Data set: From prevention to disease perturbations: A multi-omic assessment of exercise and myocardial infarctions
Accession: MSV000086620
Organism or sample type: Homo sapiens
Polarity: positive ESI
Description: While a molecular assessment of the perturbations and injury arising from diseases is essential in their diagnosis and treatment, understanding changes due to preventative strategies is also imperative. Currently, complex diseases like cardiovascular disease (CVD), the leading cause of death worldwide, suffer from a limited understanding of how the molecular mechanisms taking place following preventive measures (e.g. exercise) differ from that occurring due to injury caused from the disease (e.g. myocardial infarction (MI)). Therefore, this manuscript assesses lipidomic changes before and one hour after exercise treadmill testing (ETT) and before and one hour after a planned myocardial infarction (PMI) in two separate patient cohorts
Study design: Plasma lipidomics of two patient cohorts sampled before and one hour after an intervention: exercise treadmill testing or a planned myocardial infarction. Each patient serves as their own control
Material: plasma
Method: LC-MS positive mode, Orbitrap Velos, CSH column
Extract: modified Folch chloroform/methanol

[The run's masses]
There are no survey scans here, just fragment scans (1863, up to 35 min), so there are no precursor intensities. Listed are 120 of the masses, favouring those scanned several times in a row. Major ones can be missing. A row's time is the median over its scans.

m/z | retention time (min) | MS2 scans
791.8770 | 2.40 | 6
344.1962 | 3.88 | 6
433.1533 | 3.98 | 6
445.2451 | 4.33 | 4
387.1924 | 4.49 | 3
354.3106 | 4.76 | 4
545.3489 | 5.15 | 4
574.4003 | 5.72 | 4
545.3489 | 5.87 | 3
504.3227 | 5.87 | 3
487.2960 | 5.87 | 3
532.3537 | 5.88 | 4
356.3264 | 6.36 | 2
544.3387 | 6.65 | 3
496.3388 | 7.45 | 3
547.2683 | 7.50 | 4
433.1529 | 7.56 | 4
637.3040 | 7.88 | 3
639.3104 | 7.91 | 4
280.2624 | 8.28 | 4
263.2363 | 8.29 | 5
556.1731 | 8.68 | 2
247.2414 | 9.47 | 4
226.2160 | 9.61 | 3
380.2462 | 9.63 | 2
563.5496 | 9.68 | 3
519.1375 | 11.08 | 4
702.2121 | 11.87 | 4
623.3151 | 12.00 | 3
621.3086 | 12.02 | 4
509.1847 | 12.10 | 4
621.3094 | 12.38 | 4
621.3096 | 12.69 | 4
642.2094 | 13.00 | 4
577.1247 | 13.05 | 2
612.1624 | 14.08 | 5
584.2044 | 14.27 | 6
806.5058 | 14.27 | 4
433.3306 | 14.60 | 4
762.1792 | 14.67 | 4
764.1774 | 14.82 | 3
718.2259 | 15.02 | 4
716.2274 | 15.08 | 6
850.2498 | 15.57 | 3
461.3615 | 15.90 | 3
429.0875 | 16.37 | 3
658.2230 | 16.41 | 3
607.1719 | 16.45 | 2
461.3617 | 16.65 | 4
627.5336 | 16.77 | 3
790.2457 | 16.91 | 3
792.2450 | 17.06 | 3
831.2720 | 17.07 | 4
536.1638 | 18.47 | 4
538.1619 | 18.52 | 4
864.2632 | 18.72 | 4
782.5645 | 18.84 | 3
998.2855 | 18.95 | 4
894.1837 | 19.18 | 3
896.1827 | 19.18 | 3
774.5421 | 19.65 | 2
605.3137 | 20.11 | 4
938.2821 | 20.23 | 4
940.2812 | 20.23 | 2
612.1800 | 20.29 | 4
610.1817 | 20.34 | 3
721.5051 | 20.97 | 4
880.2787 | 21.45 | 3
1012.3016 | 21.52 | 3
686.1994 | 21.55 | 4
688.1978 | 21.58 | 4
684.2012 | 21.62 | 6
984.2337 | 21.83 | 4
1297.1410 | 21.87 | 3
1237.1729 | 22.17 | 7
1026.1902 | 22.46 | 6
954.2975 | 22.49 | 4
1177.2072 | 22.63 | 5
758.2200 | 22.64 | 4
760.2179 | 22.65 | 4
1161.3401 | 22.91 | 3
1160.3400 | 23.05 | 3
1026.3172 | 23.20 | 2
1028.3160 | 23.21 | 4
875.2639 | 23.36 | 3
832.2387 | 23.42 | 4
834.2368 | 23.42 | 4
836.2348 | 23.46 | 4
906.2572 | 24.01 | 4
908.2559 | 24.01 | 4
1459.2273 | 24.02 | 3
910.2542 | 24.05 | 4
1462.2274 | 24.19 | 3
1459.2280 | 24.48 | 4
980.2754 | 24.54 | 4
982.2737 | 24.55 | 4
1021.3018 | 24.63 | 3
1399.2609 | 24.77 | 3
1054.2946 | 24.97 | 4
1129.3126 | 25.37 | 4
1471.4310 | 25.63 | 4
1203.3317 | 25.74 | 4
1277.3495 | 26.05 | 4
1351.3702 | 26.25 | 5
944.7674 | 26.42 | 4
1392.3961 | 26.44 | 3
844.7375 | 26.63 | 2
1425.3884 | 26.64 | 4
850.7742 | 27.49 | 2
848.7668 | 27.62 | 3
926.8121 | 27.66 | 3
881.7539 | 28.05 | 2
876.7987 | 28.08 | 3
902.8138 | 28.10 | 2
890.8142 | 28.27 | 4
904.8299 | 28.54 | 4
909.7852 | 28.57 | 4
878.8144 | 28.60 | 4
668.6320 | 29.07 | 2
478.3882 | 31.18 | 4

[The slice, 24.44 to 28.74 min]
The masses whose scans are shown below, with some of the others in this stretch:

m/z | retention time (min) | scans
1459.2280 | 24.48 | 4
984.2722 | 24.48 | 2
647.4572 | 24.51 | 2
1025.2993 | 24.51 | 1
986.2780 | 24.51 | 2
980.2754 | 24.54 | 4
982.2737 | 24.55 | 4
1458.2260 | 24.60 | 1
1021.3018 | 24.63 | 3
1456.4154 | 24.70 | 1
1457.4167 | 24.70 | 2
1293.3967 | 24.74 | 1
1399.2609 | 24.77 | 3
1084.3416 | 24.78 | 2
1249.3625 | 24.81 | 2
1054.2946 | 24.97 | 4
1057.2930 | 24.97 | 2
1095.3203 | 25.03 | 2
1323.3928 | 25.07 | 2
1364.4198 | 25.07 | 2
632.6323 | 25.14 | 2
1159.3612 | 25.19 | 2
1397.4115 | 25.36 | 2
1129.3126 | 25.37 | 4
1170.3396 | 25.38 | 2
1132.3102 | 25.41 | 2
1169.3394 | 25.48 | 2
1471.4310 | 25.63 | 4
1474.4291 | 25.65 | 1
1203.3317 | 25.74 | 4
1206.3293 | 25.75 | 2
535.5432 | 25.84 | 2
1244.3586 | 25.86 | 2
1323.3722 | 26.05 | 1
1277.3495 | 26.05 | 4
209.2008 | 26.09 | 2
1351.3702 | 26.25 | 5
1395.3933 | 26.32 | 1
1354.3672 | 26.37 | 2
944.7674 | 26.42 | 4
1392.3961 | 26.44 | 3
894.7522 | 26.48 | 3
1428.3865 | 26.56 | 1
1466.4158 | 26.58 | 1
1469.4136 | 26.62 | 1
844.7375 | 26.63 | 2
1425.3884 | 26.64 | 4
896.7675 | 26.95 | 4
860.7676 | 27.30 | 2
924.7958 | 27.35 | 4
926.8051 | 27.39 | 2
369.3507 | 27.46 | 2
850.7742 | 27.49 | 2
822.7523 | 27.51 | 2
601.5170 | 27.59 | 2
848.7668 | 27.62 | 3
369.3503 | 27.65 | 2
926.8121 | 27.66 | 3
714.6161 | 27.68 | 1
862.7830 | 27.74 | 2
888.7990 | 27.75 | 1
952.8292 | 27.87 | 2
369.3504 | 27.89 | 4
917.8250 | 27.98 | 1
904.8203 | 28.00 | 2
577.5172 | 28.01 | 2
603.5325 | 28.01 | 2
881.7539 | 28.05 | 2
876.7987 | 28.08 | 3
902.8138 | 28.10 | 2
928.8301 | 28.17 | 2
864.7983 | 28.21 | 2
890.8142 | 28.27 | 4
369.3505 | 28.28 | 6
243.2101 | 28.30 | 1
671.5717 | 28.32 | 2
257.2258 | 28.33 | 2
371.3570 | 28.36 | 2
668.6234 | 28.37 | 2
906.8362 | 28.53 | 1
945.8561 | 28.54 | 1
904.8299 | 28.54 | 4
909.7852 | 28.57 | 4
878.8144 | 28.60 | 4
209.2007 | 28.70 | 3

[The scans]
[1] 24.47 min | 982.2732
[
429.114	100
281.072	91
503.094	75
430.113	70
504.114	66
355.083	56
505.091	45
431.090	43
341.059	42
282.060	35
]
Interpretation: Reads as siloxane background ion. This scan alone may not settle the call.

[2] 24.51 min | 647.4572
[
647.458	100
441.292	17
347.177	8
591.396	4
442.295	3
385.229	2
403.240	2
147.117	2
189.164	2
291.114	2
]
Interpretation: Mass differences fit C4H8 to 591.396. Small ions: 147.117 C11H15+. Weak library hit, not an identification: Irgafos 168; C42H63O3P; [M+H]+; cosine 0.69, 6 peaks.

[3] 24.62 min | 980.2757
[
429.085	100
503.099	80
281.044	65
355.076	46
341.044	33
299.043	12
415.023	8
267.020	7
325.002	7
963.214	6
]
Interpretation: Reads as siloxane background ion. This scan alone may not settle the call.

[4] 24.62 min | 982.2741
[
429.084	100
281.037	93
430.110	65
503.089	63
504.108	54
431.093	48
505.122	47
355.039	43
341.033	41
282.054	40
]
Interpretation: Reads as siloxane background ion. This scan alone may not settle the call.

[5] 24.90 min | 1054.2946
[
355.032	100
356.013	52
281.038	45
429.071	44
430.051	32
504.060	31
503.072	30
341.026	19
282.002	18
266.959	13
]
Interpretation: Reads as siloxane background ion. This scan alone may not settle the call.

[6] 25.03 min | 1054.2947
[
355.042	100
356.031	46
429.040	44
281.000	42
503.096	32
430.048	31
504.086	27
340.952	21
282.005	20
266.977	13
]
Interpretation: Reads as siloxane background ion. This scan alone may not settle the call.

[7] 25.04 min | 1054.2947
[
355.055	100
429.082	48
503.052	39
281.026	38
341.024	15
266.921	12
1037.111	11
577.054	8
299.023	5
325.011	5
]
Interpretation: Reads as siloxane background ion. This scan alone may not settle the call.

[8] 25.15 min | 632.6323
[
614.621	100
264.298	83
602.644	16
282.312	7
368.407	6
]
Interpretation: Reads as inorganic or metal-containing ion.

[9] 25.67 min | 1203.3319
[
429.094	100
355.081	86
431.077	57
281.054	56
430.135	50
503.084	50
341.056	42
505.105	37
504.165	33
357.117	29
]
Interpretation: Reads as siloxane background ion. This scan alone may not settle the call.

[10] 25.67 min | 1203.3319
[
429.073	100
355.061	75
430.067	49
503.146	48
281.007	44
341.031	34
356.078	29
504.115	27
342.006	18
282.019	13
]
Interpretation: Reads as siloxane background ion. This scan alone may not settle the call.

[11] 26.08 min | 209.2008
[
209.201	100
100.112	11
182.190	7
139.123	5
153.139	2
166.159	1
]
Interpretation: Likely formula C13H24N2 ([M+H]+, ion C13H25N2+).
Annotated peaks:
209.201: precursor
182.190: C12H24N+ (loss of HCN)
166.159: C11H20N+ (loss of C2H5N)
153.139: C9H17N2+ (loss of C4H8)
139.123: C8H15N2+ (loss of C5H10)
100.112: C6H14N+ (loss of C7H11N)

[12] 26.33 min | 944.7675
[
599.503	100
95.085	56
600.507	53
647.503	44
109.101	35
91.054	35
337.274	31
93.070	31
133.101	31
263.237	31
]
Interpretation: Lipid: TG 58:10 (C61H98O6, [M+NH4]+).
Annotated peaks:
647.503: C43H67O4+
599.503: C39H67O4+
337.274: C21H37O3+
263.237: C18H31O+
133.101: C10H13+
109.101: C8H13+
95.085: C7H11+
93.070: C7H9+
91.054: C7H7+

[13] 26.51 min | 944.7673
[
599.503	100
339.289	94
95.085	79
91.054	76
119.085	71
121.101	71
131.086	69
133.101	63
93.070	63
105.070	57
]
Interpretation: Level 3: TG 58:10 | C61H98O6 | [M+NH4]+.
Annotated peaks:
599.503: C39H67O4+
339.289: C21H39O3+
133.101: C10H13+
131.086: C10H11+
121.101: C9H13+
119.085: C9H11+
105.070: C8H9+
95.085: C7H11+
93.070: C7H9+
91.054: C7H7+

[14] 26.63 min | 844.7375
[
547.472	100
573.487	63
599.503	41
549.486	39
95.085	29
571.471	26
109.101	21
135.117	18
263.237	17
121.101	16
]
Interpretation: Level 3: TG 50:4 | C53H94O6 | [M+NH4]+.
Annotated peaks:
599.503: C39H67O4+
573.487: C37H65O4+
571.471: C37H63O4+
549.486: C35H65O4+
547.472: C35H63O4+
263.237: C18H31O+
135.117: C10H15+
121.101: C9H13+
109.101: C8H13+
95.085: C7H11+

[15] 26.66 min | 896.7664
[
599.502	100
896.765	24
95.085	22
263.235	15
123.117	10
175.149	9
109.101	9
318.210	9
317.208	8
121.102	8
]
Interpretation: triacylglycerol; TG 54:6; C57H98O6; [M+NH4]+.
Annotated peaks:
896.765: precursor
599.502: C39H67O4+
175.149: C13H19+
123.117: C9H15+
121.102: C9H13+
109.101: C8H13+
95.085: C7H11+

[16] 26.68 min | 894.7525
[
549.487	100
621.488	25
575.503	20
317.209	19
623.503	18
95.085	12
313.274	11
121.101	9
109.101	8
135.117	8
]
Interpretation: Level 3: TG 54:7 | C57H96O6 | [M+NH4]+. Only the total of carbons and double bonds is known.
Annotated peaks:
623.503: C41H67O4+
621.488: C41H65O4+
575.503: C37H67O4+
549.487: C35H65O4+
313.274: C19H37O3+
135.117: C10H15+
121.101: C9H13+
109.101: C8H13+
95.085: C7H11+

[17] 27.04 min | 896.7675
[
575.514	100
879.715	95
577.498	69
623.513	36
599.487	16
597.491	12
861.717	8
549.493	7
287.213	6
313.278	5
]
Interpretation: Ion formula C57H102NO6+; adduct and structure open. Class: Glycerolipids.
Annotated peaks:
623.513: C37H69NO6+•
577.498: C40H65O2+

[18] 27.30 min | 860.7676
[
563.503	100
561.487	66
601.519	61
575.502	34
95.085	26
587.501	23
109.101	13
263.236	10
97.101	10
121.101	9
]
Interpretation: Lipid: TG 51:3 (C54H98O6, [M+NH4]+). Sum composition; the individual chains are not resolved.
Annotated peaks:
601.519: C39H69O4+
587.501: C38H67O4+
575.502: C37H67O4+
563.503: C36H67O4+
561.487: C36H65O4+
263.236: C18H31O+
121.101: C9H13+
109.101: C8H13+
97.101: C7H13+
95.085: C7H11+

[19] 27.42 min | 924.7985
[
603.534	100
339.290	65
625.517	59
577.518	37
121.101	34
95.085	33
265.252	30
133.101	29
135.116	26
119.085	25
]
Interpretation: triacylglycerol; TG 56:6; C59H102O6; [M+NH4]+. Sum composition; the individual chains are not resolved.
Annotated peaks:
625.517: C41H69O4+
603.534: C39H71O4+
577.518: C37H69O4+
339.290: C21H39O3+
265.252: C18H33O+
135.116: C10H15+
133.101: C10H13+
121.101: C9H13+
119.085: C9H11+
95.085: C7H11+

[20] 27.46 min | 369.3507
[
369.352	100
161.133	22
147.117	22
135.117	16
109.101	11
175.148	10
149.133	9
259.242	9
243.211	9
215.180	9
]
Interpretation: Ion formula C27H45+; adduct and structure open. Class: Steroids and steroid derivatives.
Annotated peaks:
369.352: precursor
259.242: C19H31+ (loss of C8H14)
243.211: C18H27+ (loss of C9H18)
215.180: C16H23+ (loss of C11H22)
175.148: C13H19+ (loss of C14H26)
161.133: C12H17+
149.133: C11H17+
147.117: C11H15+
135.117: C10H15+
109.101: C8H13+

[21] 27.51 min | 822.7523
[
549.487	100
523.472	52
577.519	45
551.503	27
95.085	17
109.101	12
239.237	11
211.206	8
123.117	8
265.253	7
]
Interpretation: triacylglycerol; TG 48:1; C51H96O6; [M+NH4]+.
Annotated peaks:
577.519: C37H69O4+
551.503: C35H67O4+
549.487: C35H65O4+
523.472: C33H63O4+
265.253: C18H33O+
239.237: C16H31O+
211.206: C14H27O+
123.117: C9H15+
109.101: C8H13+
95.085: C7H11+

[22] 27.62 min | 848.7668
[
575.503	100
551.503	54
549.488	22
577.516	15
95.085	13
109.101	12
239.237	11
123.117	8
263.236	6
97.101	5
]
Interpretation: triacylglycerol; TG 50:2; C53H98O6; [M+NH4]+.
Annotated peaks:
575.503: C37H67O4+
551.503: C35H67O4+
549.488: C35H65O4+
263.236: C18H31O+
239.237: C16H31O+
123.117: C9H15+
109.101: C8H13+
97.101: C7H13+
95.085: C7H11+

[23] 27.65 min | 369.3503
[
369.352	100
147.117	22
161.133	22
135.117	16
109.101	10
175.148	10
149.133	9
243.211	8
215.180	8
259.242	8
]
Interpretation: Ion formula C27H45+; adduct and structure open. Class: Steroids and steroid derivatives.
Annotated peaks:
369.352: precursor
259.242: C19H31+ (loss of C8H14)
243.211: C18H27+ (loss of C9H18)
215.180: C16H23+ (loss of C11H22)
175.148: C13H19+ (loss of C14H26)
161.133: C12H17+
149.133: C11H17+
147.117: C11H15+
135.117: C10H15+
109.101: C8H13+

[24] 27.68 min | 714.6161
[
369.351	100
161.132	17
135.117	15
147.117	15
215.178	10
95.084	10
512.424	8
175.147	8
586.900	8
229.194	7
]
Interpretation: Fragments are those of a cholesteryl ester. Mass fits CE 22:6, C49H76O2, as [M+NH4]+. The chain is known only by its carbons and double bonds.
Annotated peaks:
512.424: C37H54N+
369.351: C27H45+
215.178: C16H23+
175.147: C13H19+
161.132: C12H17+
147.117: C11H15+
135.117: C10H15+

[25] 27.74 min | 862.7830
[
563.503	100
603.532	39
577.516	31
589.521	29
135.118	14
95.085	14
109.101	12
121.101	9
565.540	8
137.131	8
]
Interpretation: Lipid: TG 51:2 (C54H100O6, [M+NH4]+).
Annotated peaks:
603.532: C39H71O4+
577.516: C37H69O4+
563.503: C36H67O4+
137.131: C10H17+
135.118: C10H15+
121.101: C9H13+
109.101: C8H13+
95.085: C7H11+

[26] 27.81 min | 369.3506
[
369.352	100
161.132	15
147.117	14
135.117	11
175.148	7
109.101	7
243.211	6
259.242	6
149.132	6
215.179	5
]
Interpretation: Ion formula C27H45+; adduct and structure open. Class: Steroids and steroid derivatives.
Annotated peaks:
369.352: precursor
259.242: C19H31+ (loss of C8H14)
243.211: C18H27+ (loss of C9H18)
215.179: C16H23+ (loss of C11H22)
175.148: C13H19+ (loss of C14H26)
161.132: C12H17+
149.132: C11H17+
147.117: C11H15+
135.117: C10H15+
109.101: C8H13+

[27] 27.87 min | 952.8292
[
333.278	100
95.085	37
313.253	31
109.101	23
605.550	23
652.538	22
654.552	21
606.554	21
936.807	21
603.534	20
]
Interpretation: Level 3: TG 58:6 | C61H106O6 | [M+NH4]+.
Annotated peaks:
605.550: C39H73O4+
603.534: C39H71O4+
333.278: C22H37O2+
313.253: C22H33O+
109.101: C8H13+
95.085: C7H11+

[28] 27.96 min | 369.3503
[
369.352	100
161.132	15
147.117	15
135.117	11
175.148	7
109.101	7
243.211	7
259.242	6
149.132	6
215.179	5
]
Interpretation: Ion formula C27H45+; adduct and structure open. Class: Steroids and steroid derivatives.
Annotated peaks:
369.352: precursor
259.242: C19H31+ (loss of C8H14)
243.211: C18H27+ (loss of C9H18)
215.179: C16H23+ (loss of C11H22)
175.148: C13H19+ (loss of C14H26)
161.132: C12H17+
149.132: C11H17+
147.117: C11H15+
135.117: C10H15+
109.101: C8H13+

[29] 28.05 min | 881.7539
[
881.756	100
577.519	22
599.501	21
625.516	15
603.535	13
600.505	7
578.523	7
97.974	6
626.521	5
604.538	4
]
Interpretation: Likely formula C55H102O6 ([M+Na]+, ion C55H102NaO6+). Class: Glycerolipids.
Annotated peaks:
881.756: precursor
625.516: C39H70NaO4+
577.519: C37H69O4+

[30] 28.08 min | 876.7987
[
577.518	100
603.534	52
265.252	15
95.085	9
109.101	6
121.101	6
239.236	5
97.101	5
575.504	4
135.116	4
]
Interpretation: Appears at about the same time as scan 29, and the two masses fit one molecule, C55H102O6, as [M+Na]+ there and [M+NH4]+ here. Lipid: TG 52:2 (C55H102O6, [M+NH4]+).
Annotated peaks:
603.534: C39H71O4+
577.518: C37H69O4+
575.504: C37H67O4+
265.252: C18H33O+
239.236: C16H31O+
135.116: C10H15+
121.101: C9H13+
109.101: C8H13+
97.101: C7H13+
95.085: C7H11+

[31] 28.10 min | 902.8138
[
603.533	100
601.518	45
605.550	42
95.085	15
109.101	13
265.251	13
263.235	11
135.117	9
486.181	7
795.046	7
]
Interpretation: Level 3: TG 54:3 | C57H104O6 | [M+NH4]+.
Annotated peaks:
605.550: C39H73O4+
603.533: C39H71O4+
601.518: C39H69O4+
135.117: C10H15+
109.101: C8H13+
95.085: C7H11+

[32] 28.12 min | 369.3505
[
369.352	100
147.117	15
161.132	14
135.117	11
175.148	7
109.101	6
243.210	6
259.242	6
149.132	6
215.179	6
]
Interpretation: Ion formula C27H45+; adduct and structure open. Class: Steroids and steroid derivatives.
Annotated peaks:
369.352: precursor
259.242: C19H31+ (loss of C8H14)
243.210: C18H27+ (loss of C9H18)
215.179: C16H23+ (loss of C11H22)
175.148: C13H19+ (loss of C14H26)
161.132: C12H17+
149.132: C11H17+
147.117: C11H15+
135.117: C10H15+
109.101: C8H13+

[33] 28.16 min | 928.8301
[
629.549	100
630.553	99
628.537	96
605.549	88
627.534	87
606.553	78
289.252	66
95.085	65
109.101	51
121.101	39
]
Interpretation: Level 3: TG 56:4 | C59H106O6 | [M+NH4]+.
Annotated peaks:
629.549: C41H73O4+
627.534: C41H71O4+
605.549: C39H73O4+
289.252: C20H33O+
121.101: C9H13+
109.101: C8H13+
95.085: C7H11+

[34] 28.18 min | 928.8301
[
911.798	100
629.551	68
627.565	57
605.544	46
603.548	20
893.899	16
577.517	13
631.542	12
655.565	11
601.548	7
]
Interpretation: [M+NH4]+ of TG 56:4, C59H106O6 (rule-based lipid annotation).
Annotated peaks:
655.565: C43H75O4+
629.551: C41H73O4+
577.517: C37H69O4+

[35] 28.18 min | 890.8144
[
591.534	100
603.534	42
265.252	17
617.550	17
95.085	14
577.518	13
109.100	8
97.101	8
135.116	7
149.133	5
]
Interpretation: triacylglycerol; TG 53:2; C56H104O6; [M+NH4]+.
Annotated peaks:
617.550: C40H73O4+
603.534: C39H71O4+
591.534: C38H71O4+
577.518: C37H69O4+
265.252: C18H33O+
149.133: C11H17+
135.116: C10H15+
109.100: C8H13+
97.101: C7H13+
95.085: C7H11+

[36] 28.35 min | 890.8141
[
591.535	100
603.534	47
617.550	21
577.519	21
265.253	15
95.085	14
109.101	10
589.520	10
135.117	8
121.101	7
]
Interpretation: triacylglycerol; TG 53:2; C56H104O6; [M+NH4]+.
Annotated peaks:
617.550: C40H73O4+
603.534: C39H71O4+
591.535: C38H71O4+
589.520: C38H69O4+
577.519: C37H69O4+
265.253: C18H33O+
135.117: C10H15+
121.101: C9H13+
109.101: C8H13+
95.085: C7H11+

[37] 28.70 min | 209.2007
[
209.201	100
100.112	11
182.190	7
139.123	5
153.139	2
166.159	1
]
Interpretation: Likely formula C13H24N2 ([M+H]+, ion C13H25N2+).
Annotated peaks:
209.201: precursor
182.190: C12H24N+ (loss of HCN)
166.159: C11H20N+ (loss of C2H5N)
153.139: C9H17N2+ (loss of C4H8)
139.123: C8H15N2+ (loss of C5H10)
100.112: C6H14N+ (loss of C7H11N)

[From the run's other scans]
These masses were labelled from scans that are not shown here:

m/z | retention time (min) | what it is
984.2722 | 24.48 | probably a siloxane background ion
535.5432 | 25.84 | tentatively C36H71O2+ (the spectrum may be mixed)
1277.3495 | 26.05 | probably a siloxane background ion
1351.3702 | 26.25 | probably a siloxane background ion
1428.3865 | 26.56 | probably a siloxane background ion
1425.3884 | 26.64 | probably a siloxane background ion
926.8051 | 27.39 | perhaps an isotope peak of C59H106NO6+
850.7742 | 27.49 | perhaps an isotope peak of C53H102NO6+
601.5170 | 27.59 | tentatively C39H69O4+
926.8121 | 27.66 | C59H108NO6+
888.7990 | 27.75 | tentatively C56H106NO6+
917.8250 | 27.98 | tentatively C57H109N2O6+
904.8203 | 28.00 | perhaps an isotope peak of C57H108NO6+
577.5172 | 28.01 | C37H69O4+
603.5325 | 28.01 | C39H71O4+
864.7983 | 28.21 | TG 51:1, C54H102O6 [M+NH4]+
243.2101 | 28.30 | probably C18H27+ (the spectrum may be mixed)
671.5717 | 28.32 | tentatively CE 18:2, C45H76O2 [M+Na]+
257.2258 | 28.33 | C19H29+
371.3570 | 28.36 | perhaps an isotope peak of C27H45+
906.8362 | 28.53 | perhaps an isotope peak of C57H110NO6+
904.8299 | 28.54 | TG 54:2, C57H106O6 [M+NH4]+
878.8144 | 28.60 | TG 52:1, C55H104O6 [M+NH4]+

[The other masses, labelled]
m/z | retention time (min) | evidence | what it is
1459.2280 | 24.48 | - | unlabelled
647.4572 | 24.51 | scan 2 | unlabelled
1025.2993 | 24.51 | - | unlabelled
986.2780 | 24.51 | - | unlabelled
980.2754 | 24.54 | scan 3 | probably a siloxane background ion
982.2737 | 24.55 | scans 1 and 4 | probably a siloxane background ion
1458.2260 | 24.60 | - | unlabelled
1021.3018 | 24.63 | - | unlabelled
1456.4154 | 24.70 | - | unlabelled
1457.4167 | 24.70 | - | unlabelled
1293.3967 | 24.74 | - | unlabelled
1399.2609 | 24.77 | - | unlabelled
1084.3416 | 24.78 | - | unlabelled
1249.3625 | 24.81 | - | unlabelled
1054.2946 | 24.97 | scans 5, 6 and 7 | probably a siloxane background ion
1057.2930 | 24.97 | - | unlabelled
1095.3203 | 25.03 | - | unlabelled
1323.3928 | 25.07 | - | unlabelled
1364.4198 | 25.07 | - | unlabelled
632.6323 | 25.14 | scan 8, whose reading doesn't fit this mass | unlabelled
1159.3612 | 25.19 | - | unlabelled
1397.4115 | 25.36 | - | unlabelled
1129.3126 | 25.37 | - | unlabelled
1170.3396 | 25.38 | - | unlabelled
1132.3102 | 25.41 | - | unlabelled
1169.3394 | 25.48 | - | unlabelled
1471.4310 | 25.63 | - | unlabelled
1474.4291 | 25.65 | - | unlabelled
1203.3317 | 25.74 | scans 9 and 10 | probably a siloxane background ion
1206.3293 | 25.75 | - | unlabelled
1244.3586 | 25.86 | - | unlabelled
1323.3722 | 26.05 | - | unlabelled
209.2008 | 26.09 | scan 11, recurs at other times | probably C13H24N2 [M+H]+ (perhaps background, or a peak's tail)
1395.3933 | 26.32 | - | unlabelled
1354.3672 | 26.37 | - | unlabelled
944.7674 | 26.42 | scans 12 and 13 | TG 58:10, C61H98O6 [M+NH4]+
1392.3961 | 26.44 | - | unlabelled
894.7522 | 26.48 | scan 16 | TG 54:7, C57H96O6 [M+NH4]+
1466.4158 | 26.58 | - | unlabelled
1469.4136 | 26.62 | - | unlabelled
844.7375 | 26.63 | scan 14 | TG 50:4, C53H94O6 [M+NH4]+
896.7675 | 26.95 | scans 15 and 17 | TG 54:6, C57H98O6 [M+NH4]+
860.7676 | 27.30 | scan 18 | TG 51:3, C54H98O6 [M+NH4]+
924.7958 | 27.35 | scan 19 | TG 56:6, C59H102O6 [M+NH4]+
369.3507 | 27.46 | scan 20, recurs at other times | C27H45+ (perhaps background, or a peak's tail)
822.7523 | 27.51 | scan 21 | TG 48:1, C51H96O6 [M+NH4]+
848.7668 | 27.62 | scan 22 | TG 50:2, C53H98O6 [M+NH4]+
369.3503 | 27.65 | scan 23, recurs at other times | C27H45+ (perhaps background, or a peak's tail)
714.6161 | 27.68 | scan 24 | CE 22:6, C49H76O2 [M+NH4]+
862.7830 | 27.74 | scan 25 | TG 51:2, C54H100O6 [M+NH4]+
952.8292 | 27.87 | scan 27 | TG 58:6, C61H106O6 [M+NH4]+
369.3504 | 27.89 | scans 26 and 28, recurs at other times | C27H45+ (perhaps background, or a peak's tail)
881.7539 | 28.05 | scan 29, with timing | probably [M+Na]+ of the molecule that gives 876.7987 (TG 52:2)
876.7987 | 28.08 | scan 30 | TG 52:2, C55H102O6 [M+NH4]+
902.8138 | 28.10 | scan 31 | TG 54:3, C57H104O6 [M+NH4]+
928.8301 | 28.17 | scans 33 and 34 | TG 56:4, C59H106O6 [M+NH4]+
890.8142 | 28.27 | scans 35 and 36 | TG 53:2, C56H104O6 [M+NH4]+
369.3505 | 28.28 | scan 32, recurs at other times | C27H45+ (perhaps background, or a peak's tail)
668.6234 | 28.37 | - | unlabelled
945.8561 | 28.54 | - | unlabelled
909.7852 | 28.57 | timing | probably [M+Na]+ of the molecule that gives 904.8299 (TG 54:2)
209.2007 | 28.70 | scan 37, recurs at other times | probably C13H24N2 [M+H]+ (perhaps background, or a peak's tail)

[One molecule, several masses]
- At 28.08 min, 2 masses probably come from one molecule, TG 52:2 (C55H102O6): 876.7987 [M+NH4]+ and 881.7539 [M+Na]+.
- At 28.54 min, 2 masses probably come from one molecule, TG 54:2 (C57H106O6): 904.8299 [M+NH4]+ and 909.7852 [M+Na]+.